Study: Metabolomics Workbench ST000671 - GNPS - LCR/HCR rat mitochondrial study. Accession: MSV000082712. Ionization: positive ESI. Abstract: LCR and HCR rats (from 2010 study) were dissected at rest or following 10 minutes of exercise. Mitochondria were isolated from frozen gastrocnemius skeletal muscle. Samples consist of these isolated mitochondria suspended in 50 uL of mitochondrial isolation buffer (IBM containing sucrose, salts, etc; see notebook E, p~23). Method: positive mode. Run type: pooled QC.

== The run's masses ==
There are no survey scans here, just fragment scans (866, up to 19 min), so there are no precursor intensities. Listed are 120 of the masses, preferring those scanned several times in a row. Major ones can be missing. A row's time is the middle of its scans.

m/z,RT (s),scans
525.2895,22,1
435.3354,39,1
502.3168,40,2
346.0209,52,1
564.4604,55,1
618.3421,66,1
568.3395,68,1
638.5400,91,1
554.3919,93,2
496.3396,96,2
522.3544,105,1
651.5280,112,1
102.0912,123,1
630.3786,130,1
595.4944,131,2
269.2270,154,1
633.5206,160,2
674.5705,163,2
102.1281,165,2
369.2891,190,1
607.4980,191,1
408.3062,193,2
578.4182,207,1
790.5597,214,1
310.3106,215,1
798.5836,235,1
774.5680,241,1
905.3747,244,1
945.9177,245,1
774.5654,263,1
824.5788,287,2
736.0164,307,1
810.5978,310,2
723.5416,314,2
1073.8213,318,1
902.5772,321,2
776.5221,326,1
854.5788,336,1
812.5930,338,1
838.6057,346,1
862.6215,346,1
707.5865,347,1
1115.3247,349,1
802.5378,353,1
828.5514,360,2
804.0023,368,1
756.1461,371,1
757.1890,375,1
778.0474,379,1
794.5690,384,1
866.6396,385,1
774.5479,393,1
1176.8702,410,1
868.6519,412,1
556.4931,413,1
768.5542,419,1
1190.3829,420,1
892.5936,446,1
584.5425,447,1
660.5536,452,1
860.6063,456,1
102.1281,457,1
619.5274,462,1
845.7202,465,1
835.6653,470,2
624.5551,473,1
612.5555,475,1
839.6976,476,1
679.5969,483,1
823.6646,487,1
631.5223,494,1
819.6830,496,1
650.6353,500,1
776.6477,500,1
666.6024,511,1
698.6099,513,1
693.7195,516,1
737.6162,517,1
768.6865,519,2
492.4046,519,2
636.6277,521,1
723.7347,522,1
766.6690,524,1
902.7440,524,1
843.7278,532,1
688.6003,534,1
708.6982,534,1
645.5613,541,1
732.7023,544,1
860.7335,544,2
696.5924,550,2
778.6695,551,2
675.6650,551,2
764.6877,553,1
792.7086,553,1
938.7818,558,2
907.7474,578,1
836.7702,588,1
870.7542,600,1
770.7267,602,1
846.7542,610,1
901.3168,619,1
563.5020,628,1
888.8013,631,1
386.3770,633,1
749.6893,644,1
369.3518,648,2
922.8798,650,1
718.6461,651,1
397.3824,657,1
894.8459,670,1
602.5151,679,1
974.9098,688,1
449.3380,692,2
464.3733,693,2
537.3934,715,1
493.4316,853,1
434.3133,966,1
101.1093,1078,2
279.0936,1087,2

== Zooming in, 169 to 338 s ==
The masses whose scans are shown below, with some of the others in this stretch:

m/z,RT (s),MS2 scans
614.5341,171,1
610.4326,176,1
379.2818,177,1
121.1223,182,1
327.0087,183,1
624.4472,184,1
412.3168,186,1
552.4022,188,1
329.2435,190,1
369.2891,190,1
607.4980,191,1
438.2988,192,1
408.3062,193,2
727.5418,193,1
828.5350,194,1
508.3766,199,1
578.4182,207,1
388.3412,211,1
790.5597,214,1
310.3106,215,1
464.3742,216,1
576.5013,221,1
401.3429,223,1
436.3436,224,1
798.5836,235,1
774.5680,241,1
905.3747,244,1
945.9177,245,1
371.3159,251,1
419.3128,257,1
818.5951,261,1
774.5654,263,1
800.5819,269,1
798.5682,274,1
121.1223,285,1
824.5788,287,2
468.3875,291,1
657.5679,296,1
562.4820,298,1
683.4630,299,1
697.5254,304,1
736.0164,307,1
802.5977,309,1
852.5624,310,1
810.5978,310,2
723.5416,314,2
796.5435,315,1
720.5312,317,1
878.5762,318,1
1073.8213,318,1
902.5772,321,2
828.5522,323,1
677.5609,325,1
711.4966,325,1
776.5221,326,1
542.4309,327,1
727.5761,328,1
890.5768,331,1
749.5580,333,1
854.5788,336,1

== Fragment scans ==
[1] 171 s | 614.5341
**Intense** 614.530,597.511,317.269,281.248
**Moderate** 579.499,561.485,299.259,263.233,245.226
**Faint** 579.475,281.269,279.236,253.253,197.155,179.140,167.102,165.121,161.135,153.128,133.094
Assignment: Likely formula C36H68O6 ([M+NH4]+, ion C36H72NO6+).
Assigned peaks:
614.530 precursor
597.511 C36H69O6+
579.499 C36H67O5+
317.269 C18H37O4+
299.259 C18H35O3+
281.248 C18H33O2+

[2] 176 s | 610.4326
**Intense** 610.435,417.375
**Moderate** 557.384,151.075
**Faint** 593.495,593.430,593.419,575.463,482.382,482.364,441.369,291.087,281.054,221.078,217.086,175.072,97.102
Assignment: Likely formula C34H56O8 ([M+NH4]+, ion C34H60NO8+). Likely class: Prenol lipids.
Assigned peaks:
610.435 precursor
557.384 C34H53O6+
417.375 C28H49O2+
217.086 C13H13O3+
151.075 C9H11O2+
97.102 C7H13+
Possible structures for C34H56O8 [M+NH4]+ (probability):
Cc1c(OC2OC(C(=O)O)C(O)C(O)C2O)cc2c(c1C)OC(C)(CCCC(C)CCCC(C)CCCC(C)C)CC2 (in silico) (0.19)
other (0.81)

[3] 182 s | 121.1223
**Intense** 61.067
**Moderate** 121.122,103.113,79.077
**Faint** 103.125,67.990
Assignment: Best ion formula, uncertain: C6H17O2+. Some main peaks are unassigned, so the spectrum may be mixed.

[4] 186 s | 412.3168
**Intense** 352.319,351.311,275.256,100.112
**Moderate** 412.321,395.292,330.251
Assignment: Mass differences fit NH3 to 395.292. Low-mass fragments fit 100.112 C6H14N+.

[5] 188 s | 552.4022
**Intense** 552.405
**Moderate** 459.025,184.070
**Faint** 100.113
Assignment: Best ion formula, uncertain: C28H59NO7P+.

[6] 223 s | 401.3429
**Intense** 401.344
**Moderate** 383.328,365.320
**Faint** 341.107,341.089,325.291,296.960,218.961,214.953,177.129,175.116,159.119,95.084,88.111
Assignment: Likely formula C27H44O2 ([M+H]+, ion C27H45O2+).

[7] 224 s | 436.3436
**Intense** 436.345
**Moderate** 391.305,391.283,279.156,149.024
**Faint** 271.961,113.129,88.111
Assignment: The ion is C26H46NO4+. A better scan would help confirm this.

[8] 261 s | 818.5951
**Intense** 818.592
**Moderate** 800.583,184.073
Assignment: Likely formula C44H84NO10P ([M+H]+, ion C44H85NO10P+). Likely class: Glycerophospholipids.
Assigned peaks:
818.592 precursor
800.583 C44H83NO9P+
184.073 C5H15NO4P+

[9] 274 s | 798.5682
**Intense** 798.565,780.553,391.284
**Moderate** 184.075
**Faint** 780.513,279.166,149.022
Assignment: Likely formula C44H80NO9P ([M+H]+, ion C44H81NO9P+). Likely class: Glycerophospholipids.
Assigned peaks:
798.565 precursor
780.553 C44H79NO8P+
391.284 C24H39O4+
184.075 C5H15NO4P+

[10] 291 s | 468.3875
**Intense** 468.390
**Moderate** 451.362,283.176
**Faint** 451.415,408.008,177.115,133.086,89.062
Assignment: Best ion formula, uncertain: C24H54NO7+. A better scan would help confirm this.

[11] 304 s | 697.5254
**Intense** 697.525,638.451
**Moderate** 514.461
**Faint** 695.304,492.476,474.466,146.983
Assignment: The ion is C37H75N2NaO6P+.

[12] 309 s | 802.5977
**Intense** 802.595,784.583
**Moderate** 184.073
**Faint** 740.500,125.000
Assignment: Best ion formula, uncertain: C44H85NO9P+. A better scan would help confirm this.

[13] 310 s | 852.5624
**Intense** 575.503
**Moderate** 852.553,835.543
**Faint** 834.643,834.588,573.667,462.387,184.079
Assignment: [M+NH4]+ of PI 34:2, C43H79O13P (rule-based lipid annotation). Sum composition; the individual chains are not resolved.
Assigned peaks:
852.553 precursor
575.503 C37H67O4+

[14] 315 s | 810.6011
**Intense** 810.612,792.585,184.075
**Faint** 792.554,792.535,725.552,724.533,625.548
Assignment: Fragments are those of a phosphatidylcholine. Mass fits PC 38:4, C46H84NO8P, as [M+H]+.
Assigned peaks:
810.612 precursor
725.552 C42H78O7P+

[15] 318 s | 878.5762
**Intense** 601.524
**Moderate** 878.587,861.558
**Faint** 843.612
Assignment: The ion is C45H85NO13P+. Likely class: Glycerophospholipids.

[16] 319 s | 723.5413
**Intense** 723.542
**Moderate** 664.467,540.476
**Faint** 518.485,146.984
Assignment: Tentatively the lipid SM 34:2;O2 (C39H77N2O6P, [M+Na]+).
Assigned peaks:
723.542 precursor
664.467 C36H68NNaO6P+
540.476 C34H63NNaO2+

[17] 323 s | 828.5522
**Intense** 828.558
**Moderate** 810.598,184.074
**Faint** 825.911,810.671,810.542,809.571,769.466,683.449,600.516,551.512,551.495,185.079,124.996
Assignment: Lipid: PC 40:9 (C48H78NO8P, [M+H]+). Only the total of carbons and double bonds is known.
Assigned peaks:
828.558 precursor
184.074 C5H15NO4P+

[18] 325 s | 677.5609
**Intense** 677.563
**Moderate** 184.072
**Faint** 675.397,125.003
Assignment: Best ion formula, uncertain: C37H78N2O6P+. This ion alone may not settle the call.

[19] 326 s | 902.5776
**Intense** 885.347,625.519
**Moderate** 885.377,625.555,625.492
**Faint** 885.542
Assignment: Fragments are those of a phosphatidylinositol. Mass fits PI 38:5, C47H81O13P, as [M+NH4]+.
Assigned peaks:
625.555 C42H73O3+
625.492 C33H69O10+

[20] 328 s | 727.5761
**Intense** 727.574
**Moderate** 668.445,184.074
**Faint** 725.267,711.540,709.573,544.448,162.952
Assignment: SM 36:3;O2, C41H79N2O6P, [M+H]+; sphingomyelin by its class-specific fragments. Sum composition; the individual chains are not resolved.
Assigned peaks:
727.574 precursor
184.074 C5H15NO4P+

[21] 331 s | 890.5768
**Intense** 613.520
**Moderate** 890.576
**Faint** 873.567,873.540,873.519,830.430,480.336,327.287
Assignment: Lipid: PI 37:4 (C46H81O13P, [M+NH4]+). Only the total of carbons and double bonds is known.
Assigned peaks:
890.576 precursor
613.520 C40H69O4+

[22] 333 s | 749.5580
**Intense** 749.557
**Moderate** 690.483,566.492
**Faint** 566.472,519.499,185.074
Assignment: Appears at about the same time as scan 20, and the two masses fit one molecule, C41H79N2O6P, as [M+H]+ there and [M+Na]+ here. The ion is then C41H79N2NaO6P+.
Assigned peaks:
749.557 precursor
690.483 C38H70NNaO6P+

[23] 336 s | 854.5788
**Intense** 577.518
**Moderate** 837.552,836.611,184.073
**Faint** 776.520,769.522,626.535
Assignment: [M+NH4]+ of PI 34:1, C43H81O13P (rule-based lipid annotation).
Assigned peaks:
837.552 C43H82O13P+

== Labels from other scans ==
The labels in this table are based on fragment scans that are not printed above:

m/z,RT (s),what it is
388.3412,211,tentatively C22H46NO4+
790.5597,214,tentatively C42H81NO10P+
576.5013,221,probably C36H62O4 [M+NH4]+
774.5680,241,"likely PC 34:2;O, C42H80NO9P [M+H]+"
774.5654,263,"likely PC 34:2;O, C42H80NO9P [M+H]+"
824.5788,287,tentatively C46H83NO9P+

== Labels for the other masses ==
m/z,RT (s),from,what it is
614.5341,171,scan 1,probably C36H68O6 [M+NH4]+
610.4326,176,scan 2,probably C34H56O8 [M+NH4]+
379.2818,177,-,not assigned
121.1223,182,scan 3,tentatively C6H17O2+ (the spectrum may be mixed)
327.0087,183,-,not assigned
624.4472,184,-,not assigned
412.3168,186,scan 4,not assigned
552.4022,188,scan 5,tentatively C28H59NO7P+
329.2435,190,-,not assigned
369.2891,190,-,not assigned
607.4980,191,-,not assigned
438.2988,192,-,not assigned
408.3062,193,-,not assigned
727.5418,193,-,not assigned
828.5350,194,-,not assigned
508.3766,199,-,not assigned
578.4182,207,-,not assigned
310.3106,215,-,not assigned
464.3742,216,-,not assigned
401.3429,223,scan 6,probably C27H44O2 [M+H]+
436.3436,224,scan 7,probably C26H46NO4+
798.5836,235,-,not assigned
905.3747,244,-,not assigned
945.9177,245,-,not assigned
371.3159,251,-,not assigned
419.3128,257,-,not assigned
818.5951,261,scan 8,probably C44H84NO10P [M+H]+
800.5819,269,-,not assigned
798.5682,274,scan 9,probably C44H80NO9P [M+H]+
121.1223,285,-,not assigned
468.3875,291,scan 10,tentatively C24H54NO7+
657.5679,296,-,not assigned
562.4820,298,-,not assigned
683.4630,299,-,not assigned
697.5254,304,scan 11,probably C37H75N2NaO6P+
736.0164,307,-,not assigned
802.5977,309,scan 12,tentatively C44H85NO9P+
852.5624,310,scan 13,"PI 34:2, C43H79O13P [M+NH4]+"
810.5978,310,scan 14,"PC 38:4, C46H84NO8P [M+H]+"
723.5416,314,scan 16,"tentatively SM 34:2;O2, C39H77N2O6P [M+Na]+"
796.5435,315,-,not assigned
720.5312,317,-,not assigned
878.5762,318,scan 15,C45H85NO13P+
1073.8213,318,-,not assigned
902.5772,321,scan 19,"PI 38:5, C47H81O13P [M+NH4]+"
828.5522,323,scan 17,"PC 40:9, C48H78NO8P [M+H]+"
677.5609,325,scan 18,tentatively C37H78N2O6P+
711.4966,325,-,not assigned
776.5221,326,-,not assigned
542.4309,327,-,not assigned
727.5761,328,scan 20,"SM 36:3;O2, C41H79N2O6P [M+H]+"
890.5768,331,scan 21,"PI 37:4, C46H81O13P [M+NH4]+"
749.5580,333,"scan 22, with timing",probably [M+Na]+ of the molecule that gives 727.5761 (SM 36:3;O2)
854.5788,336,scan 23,"PI 34:1, C43H81O13P [M+NH4]+"

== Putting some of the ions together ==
- At 328 s, 2 masses probably come from one molecule, SM 36:3;O2 (C41H79N2O6P): 727.5761 [M+H]+ and 749.5580 [M+Na]+.